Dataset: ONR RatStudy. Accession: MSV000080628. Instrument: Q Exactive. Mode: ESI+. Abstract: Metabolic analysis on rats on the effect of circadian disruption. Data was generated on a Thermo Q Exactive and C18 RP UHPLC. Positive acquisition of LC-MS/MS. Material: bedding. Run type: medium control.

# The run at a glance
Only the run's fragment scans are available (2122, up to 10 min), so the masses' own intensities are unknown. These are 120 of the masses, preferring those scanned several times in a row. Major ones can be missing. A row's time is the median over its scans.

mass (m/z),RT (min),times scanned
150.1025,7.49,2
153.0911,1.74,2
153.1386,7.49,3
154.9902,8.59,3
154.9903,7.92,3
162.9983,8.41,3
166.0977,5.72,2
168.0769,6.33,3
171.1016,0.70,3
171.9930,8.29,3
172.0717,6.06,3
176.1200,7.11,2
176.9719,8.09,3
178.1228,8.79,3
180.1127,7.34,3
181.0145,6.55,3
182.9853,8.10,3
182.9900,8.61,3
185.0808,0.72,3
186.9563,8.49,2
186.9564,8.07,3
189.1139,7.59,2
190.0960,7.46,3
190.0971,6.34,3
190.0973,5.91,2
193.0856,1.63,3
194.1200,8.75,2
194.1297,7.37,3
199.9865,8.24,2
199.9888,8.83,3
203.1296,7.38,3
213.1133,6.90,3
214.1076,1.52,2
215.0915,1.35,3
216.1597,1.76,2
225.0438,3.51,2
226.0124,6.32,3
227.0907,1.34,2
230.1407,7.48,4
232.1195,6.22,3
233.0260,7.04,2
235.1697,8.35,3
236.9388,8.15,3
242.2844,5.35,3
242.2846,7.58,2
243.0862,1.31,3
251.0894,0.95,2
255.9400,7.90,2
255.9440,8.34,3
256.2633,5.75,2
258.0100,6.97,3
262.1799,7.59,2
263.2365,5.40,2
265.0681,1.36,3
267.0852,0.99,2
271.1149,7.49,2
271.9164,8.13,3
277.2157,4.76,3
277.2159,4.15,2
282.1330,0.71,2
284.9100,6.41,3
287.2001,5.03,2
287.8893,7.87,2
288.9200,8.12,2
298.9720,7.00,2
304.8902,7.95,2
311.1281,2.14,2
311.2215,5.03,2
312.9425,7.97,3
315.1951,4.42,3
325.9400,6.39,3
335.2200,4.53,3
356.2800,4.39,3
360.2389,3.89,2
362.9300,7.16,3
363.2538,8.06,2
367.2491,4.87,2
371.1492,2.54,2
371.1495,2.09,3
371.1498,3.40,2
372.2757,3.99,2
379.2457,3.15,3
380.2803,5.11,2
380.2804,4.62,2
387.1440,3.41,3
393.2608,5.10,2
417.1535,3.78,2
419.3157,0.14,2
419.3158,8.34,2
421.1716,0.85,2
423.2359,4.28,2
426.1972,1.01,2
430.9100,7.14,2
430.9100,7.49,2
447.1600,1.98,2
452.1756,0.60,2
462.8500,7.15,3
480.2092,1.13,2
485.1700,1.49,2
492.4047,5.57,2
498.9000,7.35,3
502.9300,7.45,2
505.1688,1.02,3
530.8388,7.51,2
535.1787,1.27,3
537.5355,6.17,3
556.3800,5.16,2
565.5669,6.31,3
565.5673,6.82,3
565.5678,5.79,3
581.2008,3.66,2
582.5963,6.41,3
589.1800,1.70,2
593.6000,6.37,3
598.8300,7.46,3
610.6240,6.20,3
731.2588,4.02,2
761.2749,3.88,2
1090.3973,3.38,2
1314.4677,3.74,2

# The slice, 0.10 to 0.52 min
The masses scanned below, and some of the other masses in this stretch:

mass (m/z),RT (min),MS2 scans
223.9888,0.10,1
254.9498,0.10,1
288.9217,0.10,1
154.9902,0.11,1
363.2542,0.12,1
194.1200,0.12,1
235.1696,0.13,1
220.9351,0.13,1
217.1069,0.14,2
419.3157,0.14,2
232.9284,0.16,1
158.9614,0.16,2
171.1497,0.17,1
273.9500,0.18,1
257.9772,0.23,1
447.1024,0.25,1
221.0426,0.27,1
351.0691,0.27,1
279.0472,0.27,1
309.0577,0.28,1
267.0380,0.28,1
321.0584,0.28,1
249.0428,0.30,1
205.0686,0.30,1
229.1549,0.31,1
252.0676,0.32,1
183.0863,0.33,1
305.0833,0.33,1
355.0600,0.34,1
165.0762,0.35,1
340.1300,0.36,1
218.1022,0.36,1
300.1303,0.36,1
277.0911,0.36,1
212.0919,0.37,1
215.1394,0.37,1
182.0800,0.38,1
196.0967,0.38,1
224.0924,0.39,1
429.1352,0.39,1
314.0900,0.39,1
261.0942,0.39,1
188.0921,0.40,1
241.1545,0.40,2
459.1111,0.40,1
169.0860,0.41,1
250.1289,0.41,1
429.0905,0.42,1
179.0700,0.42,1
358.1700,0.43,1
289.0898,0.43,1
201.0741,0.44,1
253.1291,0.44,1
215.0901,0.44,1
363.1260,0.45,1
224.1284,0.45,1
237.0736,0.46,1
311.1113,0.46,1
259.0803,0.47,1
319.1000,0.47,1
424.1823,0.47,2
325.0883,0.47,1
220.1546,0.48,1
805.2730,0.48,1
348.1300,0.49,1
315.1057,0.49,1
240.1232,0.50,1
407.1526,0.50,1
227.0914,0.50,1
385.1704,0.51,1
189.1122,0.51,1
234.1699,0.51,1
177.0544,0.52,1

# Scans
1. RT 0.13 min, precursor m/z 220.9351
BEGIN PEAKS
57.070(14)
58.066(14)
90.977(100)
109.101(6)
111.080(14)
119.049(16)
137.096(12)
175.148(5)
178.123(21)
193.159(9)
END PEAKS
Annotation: No formula scored well. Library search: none.

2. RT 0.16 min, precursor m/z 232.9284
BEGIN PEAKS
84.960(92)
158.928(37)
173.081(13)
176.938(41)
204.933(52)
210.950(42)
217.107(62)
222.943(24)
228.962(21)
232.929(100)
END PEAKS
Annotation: Likely inorganic or metal-containing ion.

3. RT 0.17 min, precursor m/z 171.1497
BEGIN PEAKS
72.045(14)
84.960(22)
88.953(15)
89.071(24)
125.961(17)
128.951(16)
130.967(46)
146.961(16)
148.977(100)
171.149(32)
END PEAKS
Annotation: Ion formula probably C9H19N2O+. Some main peaks are unassigned, so the spectrum may be mixed.

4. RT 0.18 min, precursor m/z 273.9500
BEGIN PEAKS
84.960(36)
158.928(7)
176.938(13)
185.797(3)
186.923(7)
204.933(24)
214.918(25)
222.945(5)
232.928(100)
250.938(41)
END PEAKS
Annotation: Likely inorganic or metal-containing ion.

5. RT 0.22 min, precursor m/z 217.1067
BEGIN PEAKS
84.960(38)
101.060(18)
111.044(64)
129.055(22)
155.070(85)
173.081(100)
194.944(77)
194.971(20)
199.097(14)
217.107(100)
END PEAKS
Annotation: [M+H]+ of C10H16O5; a weak lead is Lactone G (AA-DEG), O=C1CCCCC(=O)OCCOCCO1 or something close to it.
Fragment ions:
  m/z 101.060 C5H9O2+
  m/z 111.044 C6H7O2+
  m/z 129.055 C6H9O3+
  m/z 155.070 C8H11O3+
  m/z 173.081 C8H13O4+
  m/z 199.097 C10H15O4+
  m/z 217.107 C10H17O5+ precursor
Ranked candidates for C10H16O5 [M+H]+:
  Lactone G (AA-DEG), O=C1CCCCC(=O)OCCOCCO1: 37%
  other: 63%

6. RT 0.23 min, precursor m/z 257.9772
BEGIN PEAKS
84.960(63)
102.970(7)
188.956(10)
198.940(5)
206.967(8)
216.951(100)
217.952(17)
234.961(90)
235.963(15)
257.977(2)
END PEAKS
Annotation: Likely inorganic or metal-containing ion.

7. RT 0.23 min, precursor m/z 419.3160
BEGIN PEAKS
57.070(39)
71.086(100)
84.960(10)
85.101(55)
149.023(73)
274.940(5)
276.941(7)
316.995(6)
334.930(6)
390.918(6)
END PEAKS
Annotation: C26H43O4+; most likely C26H42O4 as [M+H]+. No structure assigned. Likely class: Benzene and substituted derivatives.
Fragment ions:
  m/z 57.070 C4H9+
  m/z 71.086 C5H11+
  m/z 85.101 C6H13+
  m/z 149.023 C8H5O3+

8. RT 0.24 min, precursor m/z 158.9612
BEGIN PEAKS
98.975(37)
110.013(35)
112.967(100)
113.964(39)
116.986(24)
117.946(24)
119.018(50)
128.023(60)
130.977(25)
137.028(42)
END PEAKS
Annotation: Likely inorganic or metal-containing ion. A better scan would help confirm this.

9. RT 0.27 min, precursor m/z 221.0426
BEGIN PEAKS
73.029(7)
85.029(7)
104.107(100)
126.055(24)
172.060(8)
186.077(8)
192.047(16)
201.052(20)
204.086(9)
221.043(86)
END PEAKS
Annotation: Ion formula probably C6H14KO6+. Another ion of the same compound would help confirm this. Some main peaks are unassigned, so the spectrum may be mixed.

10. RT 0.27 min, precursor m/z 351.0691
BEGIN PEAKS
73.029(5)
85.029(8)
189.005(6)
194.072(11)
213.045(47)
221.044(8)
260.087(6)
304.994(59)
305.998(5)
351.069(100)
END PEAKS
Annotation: Low-mass fragments fit 85.029 C4H5O2+, 73.029 C3H5O2+. No formula scored well. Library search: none.

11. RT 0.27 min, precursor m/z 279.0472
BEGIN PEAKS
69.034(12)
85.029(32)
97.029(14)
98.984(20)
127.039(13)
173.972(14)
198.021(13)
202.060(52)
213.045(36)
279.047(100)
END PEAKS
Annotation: Neutral losses: C6H12O6 to 98.984. Low-mass fragments fit 97.029 C5H5O2+, 85.029 C4H5O2+, 69.034 C4H5O+. Ranked ion formulas (unconfirmed): C9H15N2O4S2+, score 0.09. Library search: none.

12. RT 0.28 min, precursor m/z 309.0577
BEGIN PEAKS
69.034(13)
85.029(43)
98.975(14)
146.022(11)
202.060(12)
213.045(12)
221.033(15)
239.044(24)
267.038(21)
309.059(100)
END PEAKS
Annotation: Low-mass fragments fit 85.029 C4H5O2+, 69.034 C4H5O+. No formula scored well. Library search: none.

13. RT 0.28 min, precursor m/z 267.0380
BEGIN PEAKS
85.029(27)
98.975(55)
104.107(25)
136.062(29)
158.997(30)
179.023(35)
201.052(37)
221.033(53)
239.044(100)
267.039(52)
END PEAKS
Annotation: Likely metal adduct ion. A better scan would help confirm this.

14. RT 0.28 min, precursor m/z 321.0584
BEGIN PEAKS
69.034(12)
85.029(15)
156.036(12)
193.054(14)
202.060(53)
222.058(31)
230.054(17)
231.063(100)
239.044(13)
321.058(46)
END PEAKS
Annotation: Low-mass fragments fit 85.029 C4H5O2+, 69.034 C4H5O+. No formula scored well. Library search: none.

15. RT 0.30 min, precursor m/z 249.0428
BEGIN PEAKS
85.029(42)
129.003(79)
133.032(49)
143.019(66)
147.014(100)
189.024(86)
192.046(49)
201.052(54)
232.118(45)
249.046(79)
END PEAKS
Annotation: Low-mass fragments fit 85.029 C4H5O2+. No formula scored well. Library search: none.

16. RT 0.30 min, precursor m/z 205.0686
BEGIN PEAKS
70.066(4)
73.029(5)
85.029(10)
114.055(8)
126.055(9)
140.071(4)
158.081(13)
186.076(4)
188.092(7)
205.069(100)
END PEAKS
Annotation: Low-mass fragments fit 114.055 C5H8NO2+, 70.066 C4H8N+. No formula scored well. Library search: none.

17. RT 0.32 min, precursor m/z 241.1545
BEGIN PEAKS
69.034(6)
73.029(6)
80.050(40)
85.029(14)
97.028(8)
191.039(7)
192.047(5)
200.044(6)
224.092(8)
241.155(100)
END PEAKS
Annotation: Ion formula probably C12H21N2O3+.
Fragment ions:
  m/z 69.034 C4H5O+
  m/z 73.029 C3H5O2+
  m/z 80.050 C5H6N+
  m/z 85.029 C4H5O2+
  m/z 97.028 C5H5O2+
  m/z 241.155 C12H21N2O3+ precursor
Ranked candidates for C12H20N2O3 [M+H]+:
  Pirbuterol, CC(C)(C)NCC(O)c1ccc(O)c(CO)n1: 11%
  other: 89%

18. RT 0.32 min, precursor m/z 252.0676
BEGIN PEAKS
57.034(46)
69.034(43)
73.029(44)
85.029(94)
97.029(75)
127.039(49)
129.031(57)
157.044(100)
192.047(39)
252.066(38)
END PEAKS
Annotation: Neutral losses: C2H4O2 to 192.047. Low-mass fragments fit 127.039 C6H7O3+, 85.029 C4H5O2+, 73.029 C3H5O2+, 69.034 C4H5O+, 57.034 C3H5O+. No formula scored well. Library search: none.

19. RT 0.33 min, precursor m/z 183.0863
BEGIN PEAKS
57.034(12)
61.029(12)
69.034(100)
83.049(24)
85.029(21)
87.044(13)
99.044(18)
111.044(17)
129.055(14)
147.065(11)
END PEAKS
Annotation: Level 3: C6H14O6 | [M+H]+ | Mannitol or isomer | OCC(O)C(O)C(O)C(O)CO.
Fragment ions:
  m/z 57.034 C3H5O+
  m/z 61.029 C2H5O2+
  m/z 69.034 C4H5O+
  m/z 83.049 C5H7O+
  m/z 85.029 C4H5O2+
  m/z 87.044 C4H7O2+
  m/z 99.044 C5H7O2+
  m/z 111.044 C6H7O2+
  m/z 129.055 C6H9O3+
  m/z 147.065 C6H11O4+

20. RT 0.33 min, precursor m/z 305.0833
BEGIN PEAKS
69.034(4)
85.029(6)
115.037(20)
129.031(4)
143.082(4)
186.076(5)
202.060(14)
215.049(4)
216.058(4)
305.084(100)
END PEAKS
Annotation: C10H18NaO9+; most likely C10H18O9 as [M+Na]+. No structure assigned.

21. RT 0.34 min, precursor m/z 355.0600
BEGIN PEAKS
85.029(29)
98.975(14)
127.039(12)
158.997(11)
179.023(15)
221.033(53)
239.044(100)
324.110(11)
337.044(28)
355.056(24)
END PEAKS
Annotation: Low-mass fragments fit 85.029 C4H5O2+. Ranked ion formulas (unconfirmed): C14H15N2O7S+, score 0.27. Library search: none.

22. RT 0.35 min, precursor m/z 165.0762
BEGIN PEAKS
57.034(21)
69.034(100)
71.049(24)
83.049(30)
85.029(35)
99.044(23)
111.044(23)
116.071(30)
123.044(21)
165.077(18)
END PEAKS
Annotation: Comes out with scan 19, and the two masses fit one molecule, C6H14O6, as [M+H]+ there and [M+H-H2O]+ here. The ion is then C6H13O5+.
Fragment ions:
  m/z 57.034 C3H5O+
  m/z 69.034 C4H5O+
  m/z 71.049 C4H7O+
  m/z 83.049 C5H7O+
  m/z 85.029 C4H5O2+
  m/z 99.044 C5H7O2+
  m/z 111.044 C6H7O2+
  m/z 165.077 C6H13O5+ precursor

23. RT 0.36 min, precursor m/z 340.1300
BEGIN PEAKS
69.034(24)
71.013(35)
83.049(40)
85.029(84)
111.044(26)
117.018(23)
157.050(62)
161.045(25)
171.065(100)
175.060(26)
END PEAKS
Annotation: Ranked ion formulas (unconfirmed): C16H23NO5P+, score 0.58. Assuming C16H23NO5P+: fragments: 111.044 C6H7O2+, 85.029 C4H5O2+, 83.049 C5H7O+, 71.013 C3H3O2+, 69.034 C4H5O+. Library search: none.

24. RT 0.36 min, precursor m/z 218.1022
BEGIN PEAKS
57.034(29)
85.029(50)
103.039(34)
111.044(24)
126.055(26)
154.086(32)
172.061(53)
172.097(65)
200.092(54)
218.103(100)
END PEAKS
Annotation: C9H16NO5+; most likely C9H15NO5 as [M+H]+. No structure assigned.
Fragment ions:
  m/z 57.034 C3H5O+
  m/z 85.029 C4H5O2+
  m/z 103.039 C4H7O3+
  m/z 111.044 C6H7O2+
  m/z 126.055 C6H8NO2+
  m/z 154.086 C8H12NO2+
  m/z 172.061 C7H10NO4+
  m/z 172.097 C8H14NO3+
  m/z 200.092 C9H14NO4+
  m/z 218.103 C9H16NO5+ precursor

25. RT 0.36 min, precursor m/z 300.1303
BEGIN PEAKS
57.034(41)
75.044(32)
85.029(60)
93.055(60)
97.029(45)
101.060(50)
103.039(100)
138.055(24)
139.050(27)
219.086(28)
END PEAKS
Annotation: Appears at about the same time as scan 20, and together they fit one molecule, C10H18O9, as [M+Na]+ there and [M+NH4]+ here. The ion is then C10H22NO9+.
Fragment ions:
  m/z 57.034 C3H5O+
  m/z 75.044 C3H7O2+
  m/z 85.029 C4H5O2+
  m/z 93.055 C3H9O3+
  m/z 97.029 C5H5O2+
  m/z 101.060 C5H9O2+
  m/z 103.039 C4H7O3+
  m/z 219.086 C9H15O6+

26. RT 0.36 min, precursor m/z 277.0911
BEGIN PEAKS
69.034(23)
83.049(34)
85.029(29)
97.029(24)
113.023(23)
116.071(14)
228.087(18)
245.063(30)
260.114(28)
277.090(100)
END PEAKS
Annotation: Neutral losses: C6H12O6 to 97.029. Low-mass fragments fit 116.071 C5H10NO2+, 113.023 C5H5O3+, 85.029 C4H5O2+, 83.049 C5H7O+, 69.034 C4H5O+. No formula scored well. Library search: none.

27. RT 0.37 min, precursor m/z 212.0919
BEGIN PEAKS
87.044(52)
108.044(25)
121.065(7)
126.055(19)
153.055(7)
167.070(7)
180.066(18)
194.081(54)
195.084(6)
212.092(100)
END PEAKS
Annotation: The ion is C10H14NO4+.
Fragment ions:
  m/z 87.044 C4H7O2+
  m/z 108.044 C6H6NO+
  m/z 121.065 C8H9O+
  m/z 126.055 C6H8NO2+
  m/z 153.055 C8H9O3+
  m/z 167.070 C9H11O3+
  m/z 180.066 C9H10NO3+
  m/z 194.081 C10H12NO3+
  m/z 212.092 C10H14NO4+ precursor

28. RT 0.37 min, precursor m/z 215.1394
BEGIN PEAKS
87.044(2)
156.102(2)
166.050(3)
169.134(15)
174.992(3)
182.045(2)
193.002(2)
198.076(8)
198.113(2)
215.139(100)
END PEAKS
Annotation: C10H19N2O3+; most likely C10H18N2O3 as [M+H]+. No structure assigned.

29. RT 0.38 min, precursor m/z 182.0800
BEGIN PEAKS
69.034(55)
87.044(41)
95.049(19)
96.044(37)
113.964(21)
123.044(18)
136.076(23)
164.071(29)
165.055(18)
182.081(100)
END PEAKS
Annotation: Elutes with scan 24, and together they fit one molecule, C9H15NO5, as [M+H]+ there and [M+H-2H2O]+ here. Going by this scan only: [M+H]+ of C9H11NO3, probably Tyrosine, NC(Cc1ccc(O)cc1)C(=O)O. A better scan would help confirm this.
Fragment ions:
  m/z 69.034 C4H5O+
  m/z 87.044 C4H7O2+
  m/z 95.049 C6H7O+ from *c1ccc(O)cc1
  m/z 96.044 C5H6NO+
  m/z 123.044 C7H7O2+
  m/z 136.076 C8H10NO+ tyrosine immonium
  m/z 164.071 C9H10NO2+
  m/z 165.055 C9H9O3+
  m/z 182.081 C9H12NO3+ precursor
Ranked candidates for C9H11NO3 [M+H]+:
  Tyrosine, NC(Cc1ccc(O)cc1)C(=O)O: 74%
  other: 26%

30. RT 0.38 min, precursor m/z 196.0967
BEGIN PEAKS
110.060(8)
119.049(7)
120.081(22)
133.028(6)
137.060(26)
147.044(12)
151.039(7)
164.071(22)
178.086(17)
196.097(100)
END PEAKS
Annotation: The ion is C10H14NO3+.
Fragment ions:
  m/z 110.060 C6H8NO+
  m/z 119.049 C8H7O+
  m/z 120.081 C8H10N+
  m/z 133.028 C8H5O2+
  m/z 137.060 C8H9O2+
  m/z 147.044 C9H7O2+
  m/z 151.039 C8H7O3+
  m/z 164.071 C9H10NO2+
  m/z 178.086 C10H12NO2+
  m/z 196.097 C10H14NO3+ precursor

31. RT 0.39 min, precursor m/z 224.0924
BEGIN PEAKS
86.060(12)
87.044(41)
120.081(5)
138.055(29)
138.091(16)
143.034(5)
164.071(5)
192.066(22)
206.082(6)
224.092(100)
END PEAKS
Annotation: Ion formula probably C11H14NO4+. Another ion of the same compound would help confirm this.
Fragment ions:
  m/z 86.060 C4H8NO+
  m/z 87.044 C4H7O2+
  m/z 120.081 C8H10N+
  m/z 138.055 C7H8NO2+
  m/z 138.091 C8H12NO+
  m/z 143.034 C6H7O4+
  m/z 164.071 C9H10NO2+
  m/z 192.066 C10H10NO3+
  m/z 206.082 C11H12NO3+
  m/z 224.092 C11H14NO4+ precursor

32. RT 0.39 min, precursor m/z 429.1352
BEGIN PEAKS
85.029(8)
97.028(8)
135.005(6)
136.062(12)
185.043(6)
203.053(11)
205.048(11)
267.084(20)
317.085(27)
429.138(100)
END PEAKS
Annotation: Ion formula probably C17H26NaO11+.
Fragment ions:
  m/z 85.029 C4H5O2+
  m/z 97.028 C5H5O2+
  m/z 135.005 C5H4NaO3+
  m/z 185.043 C6H10NaO5+
  m/z 203.053 C6H12NaO6+
  m/z 205.048 C9H10NaO4+
  m/z 267.084 C11H16NaO6+
  m/z 317.085 C11H18NaO9+
  m/z 429.138 C17H26NaO11+ precursor

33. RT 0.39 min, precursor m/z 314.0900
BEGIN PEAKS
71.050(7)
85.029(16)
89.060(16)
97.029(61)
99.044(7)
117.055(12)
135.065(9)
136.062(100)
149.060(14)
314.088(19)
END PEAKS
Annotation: [M+H]+ of C11H15N5O4S; a weak lead is 5'-Deoxy-5'-(methylsulfinyl)adenosine, C[S+]([O-])CC1OC(n2cnc3c(N)ncnc32)C(O)C1O or something close to it.
Fragment ions:
  m/z 71.050 C4H7O+
  m/z 85.029 C4H5O2+
  m/z 89.060 C4H9O2+
  m/z 97.029 C5H5O2+
  m/z 99.044 C5H7O2+
  m/z 117.055 C5H9O3+
  m/z 135.065 C5H11O4+
  m/z 136.062 C5H6N5+
  m/z 314.088 C11H16N5O4S+ precursor
Ranked candidates for C11H15N5O4S [M+H]+:
  5'-Deoxy-5'-(methylsulfinyl)adenosine, C[S+]([O-])CC1OC(n2cnc3c(N)ncnc32)C(O)C1O: 18%
  other: 82%

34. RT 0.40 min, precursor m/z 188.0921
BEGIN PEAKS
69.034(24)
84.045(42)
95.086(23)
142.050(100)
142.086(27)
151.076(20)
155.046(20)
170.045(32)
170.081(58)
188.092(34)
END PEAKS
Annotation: C8H14NO4+; most likely C8H13NO4 as [M+H]+. No structure assigned.
Fragment ions:
  m/z 69.034 C4H5O+
  m/z 84.045 C4H6NO+
  m/z 95.086 C7H11+
  m/z 142.050 C6H8NO3+
  m/z 142.086 C7H12NO2+
  m/z 170.081 C8H12NO3+
  m/z 188.092 C8H14NO4+ precursor

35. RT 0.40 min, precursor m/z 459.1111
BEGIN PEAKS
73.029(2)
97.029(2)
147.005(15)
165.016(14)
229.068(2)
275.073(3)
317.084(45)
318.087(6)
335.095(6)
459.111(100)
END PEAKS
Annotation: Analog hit: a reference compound | Cc1occc(=O)c1OC1OC(COC2OCC(O)(CO)C2O)C(O)C(O)C1O | [M+Na]+ | delta +15.9949 | +O. 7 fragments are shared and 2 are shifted. That gives C17H24O13 ([M+Na]+). The scaffold is a hypothesis.
Fragment ions:
  m/z 97.029 C5H5O2+
  m/z 165.016 C6H6NaO4+
  m/z 229.068 C8H14NaO6+
  m/z 317.084 C11H18NaO9+
  m/z 459.111 C17H24NaO13+ precursor

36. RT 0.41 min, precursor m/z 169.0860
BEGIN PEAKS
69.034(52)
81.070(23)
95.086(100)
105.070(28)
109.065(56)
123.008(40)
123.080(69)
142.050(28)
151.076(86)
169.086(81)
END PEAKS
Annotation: C9H13O3+; most likely C9H12O3 as [M+H]+. No structure assigned.
Fragment ions:
  m/z 69.034 C4H5O+
  m/z 81.070 C6H9+
  m/z 95.086 C7H11+
  m/z 105.070 C8H9+
  m/z 109.065 C7H9O+
  m/z 123.080 C8H11O+
  m/z 151.076 C9H11O2+
  m/z 169.086 C9H13O3+ precursor

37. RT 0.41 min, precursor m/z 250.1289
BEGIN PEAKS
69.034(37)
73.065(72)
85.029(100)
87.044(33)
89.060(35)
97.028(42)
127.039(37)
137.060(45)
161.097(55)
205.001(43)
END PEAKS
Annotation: Ion formula probably C10H20NO6+.
Fragment ions:
  m/z 69.034 C4H5O+
  m/z 73.065 C4H9O+
  m/z 85.029 C4H5O2+
  m/z 87.044 C4H7O2+
  m/z 89.060 C4H9O2+
  m/z 97.028 C5H5O2+
  m/z 127.039 C6H7O3+
  m/z 137.060 C8H9O2+

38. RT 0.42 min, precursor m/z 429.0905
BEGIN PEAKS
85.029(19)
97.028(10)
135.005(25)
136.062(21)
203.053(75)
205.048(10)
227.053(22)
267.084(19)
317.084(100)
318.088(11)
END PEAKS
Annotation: Low-mass fragments fit 85.029 C4H5O2+. No formula scored well. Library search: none.

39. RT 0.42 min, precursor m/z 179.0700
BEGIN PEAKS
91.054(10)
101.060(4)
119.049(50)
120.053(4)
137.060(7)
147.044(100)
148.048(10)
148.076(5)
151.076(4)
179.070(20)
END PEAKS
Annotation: The ion is C10H11O3+.
Fragment ions:
  m/z 91.054 C7H7+
  m/z 119.049 C8H7O+
  m/z 137.060 C8H9O2+
  m/z 147.044 C9H7O2+
  m/z 151.076 C9H11O2+
  m/z 179.070 C10H11O3+ precursor

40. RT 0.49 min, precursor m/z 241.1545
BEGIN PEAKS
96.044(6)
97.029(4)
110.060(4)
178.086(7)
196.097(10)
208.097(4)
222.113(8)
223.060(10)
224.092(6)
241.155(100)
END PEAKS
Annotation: Ion formula probably C12H21N2O3+.

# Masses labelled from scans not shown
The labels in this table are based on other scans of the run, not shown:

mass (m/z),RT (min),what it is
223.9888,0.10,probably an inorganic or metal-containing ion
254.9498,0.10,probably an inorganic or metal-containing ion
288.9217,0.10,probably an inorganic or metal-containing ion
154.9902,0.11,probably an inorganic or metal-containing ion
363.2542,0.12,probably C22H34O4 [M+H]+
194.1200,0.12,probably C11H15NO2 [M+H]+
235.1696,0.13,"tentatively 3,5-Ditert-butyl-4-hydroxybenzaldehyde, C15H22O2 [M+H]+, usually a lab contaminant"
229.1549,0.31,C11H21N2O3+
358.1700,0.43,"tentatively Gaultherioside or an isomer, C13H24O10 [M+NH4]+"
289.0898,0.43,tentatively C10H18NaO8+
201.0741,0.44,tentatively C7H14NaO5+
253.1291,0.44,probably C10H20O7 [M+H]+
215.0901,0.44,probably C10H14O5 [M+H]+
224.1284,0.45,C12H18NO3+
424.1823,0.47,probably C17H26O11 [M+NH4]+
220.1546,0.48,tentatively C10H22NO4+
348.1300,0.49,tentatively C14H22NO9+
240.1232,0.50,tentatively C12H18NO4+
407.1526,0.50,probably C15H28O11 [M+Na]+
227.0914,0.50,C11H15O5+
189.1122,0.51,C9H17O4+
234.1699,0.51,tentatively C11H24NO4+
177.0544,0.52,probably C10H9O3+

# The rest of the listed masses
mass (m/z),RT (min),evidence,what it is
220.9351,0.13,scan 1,not assigned
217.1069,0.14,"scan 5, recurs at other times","tentatively Lactone G (AA-DEG) or an isomer, C10H16O5 [M+H]+, usually a lab contaminant (perhaps background, or a peak's tail)"
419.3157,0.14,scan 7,probably C26H42O4 [M+H]+
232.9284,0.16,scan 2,probably an inorganic or metal-containing ion
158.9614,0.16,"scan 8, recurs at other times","probably an inorganic or metal-containing ion (perhaps background, or a peak's tail)"
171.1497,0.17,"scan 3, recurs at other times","tentatively C9H19N2O+ (the spectrum may be mixed) (perhaps background, or a peak's tail)"
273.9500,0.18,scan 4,probably an inorganic or metal-containing ion
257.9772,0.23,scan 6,probably an inorganic or metal-containing ion
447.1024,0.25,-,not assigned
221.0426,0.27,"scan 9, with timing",probably [M+K]+ of the molecule that gives 183.0863 (tentatively Mannitol or an isomer)
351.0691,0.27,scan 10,not assigned
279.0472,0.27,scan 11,not assigned
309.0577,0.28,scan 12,not assigned
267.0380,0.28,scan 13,probably a metal adduct ion
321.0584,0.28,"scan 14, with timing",probably [M+K]+ of the molecule that gives 305.0833 (C10H18O9)
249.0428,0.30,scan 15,not assigned
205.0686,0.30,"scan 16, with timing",probably [M+Na]+ of the molecule that gives 183.0863 (tentatively Mannitol or an isomer)
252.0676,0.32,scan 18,not assigned
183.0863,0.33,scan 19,"tentatively Mannitol or an isomer, C6H14O6 [M+H]+"
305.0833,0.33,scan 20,probably C10H18O9 [M+Na]+
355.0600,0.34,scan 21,not assigned
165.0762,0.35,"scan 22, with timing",probably [M+H-H2O]+ of the molecule that gives 183.0863 (tentatively Mannitol or an isomer)
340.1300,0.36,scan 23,not assigned
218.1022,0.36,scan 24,probably C9H15NO5 [M+H]+
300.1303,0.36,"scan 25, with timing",probably [M+NH4]+ of the molecule that gives 305.0833 (C10H18O9)
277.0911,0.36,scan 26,not assigned
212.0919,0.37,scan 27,C10H14NO4+
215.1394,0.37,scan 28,probably C10H18N2O3 [M+H]+
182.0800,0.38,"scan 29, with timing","likely Tyrosine, C9H11NO3 [M+H]+, though it may just be [M+H-2H2O]+ of the molecule that gives 218.1022 (C9H15NO5)"
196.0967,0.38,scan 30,C10H14NO3+
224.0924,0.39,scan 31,tentatively C11H14NO4+
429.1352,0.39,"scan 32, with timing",probably [M+Na]+ of the molecule that gives 424.1823 (C17H26O11)
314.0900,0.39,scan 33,"tentatively 5'-Deoxy-5'-(methylsulfinyl)adenosine or an isomer, C11H15N5O4S [M+H]+"
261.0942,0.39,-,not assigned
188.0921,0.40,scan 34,probably C8H13NO4 [M+H]+
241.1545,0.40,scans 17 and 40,tentatively C12H21N2O3+
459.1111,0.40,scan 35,probably C17H24O13 [M+Na]+
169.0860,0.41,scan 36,probably C9H12O3 [M+H]+
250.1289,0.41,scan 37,tentatively C10H20NO6+
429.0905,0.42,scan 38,not assigned
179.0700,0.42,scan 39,C10H11O3+
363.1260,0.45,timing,probably [M+Na]+ of the molecule that gives 358.1700 (tentatively Gaultherioside or an isomer)
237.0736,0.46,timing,probably [M+Na]+ of the molecule that gives 215.0901 (C10H14O5)
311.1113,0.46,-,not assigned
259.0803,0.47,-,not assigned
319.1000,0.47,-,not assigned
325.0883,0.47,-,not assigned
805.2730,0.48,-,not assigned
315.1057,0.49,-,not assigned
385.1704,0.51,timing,probably [M+H]+ of the molecule that gives 407.1526 (C15H28O11)

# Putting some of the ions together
- At 0.33 min, 4 masses probably come from one molecule, tentatively Mannitol or an isomer (C6H14O6): 183.0863 [M+H]+, 205.0686 [M+Na]+, 221.0426 [M+K]+ and 165.0762 [M+H-H2O]+.
- At 0.33 min, 3 masses probably come from one molecule, C10H18O9: 305.0833 [M+Na]+, 300.1303 [M+NH4]+ and 321.0584 [M+K]+.
- At 0.43 min, 2 masses probably come from one molecule, tentatively Gaultherioside or an isomer (C13H24O10): 358.1700 [M+NH4]+ and 363.1260 [M+Na]+.
- At 0.44 min, 2 masses probably come from one molecule, C10H14O5: 215.0901 [M+H]+ and 237.0736 [M+Na]+.
- At 0.47 min, 2 masses probably come from one molecule, C17H26O11: 424.1823 [M+NH4]+ and 429.1352 [M+Na]+.
- At 0.50 min, 2 masses probably come from one molecule, C15H28O11: 407.1526 [M+Na]+ and 385.1704 [M+H]+.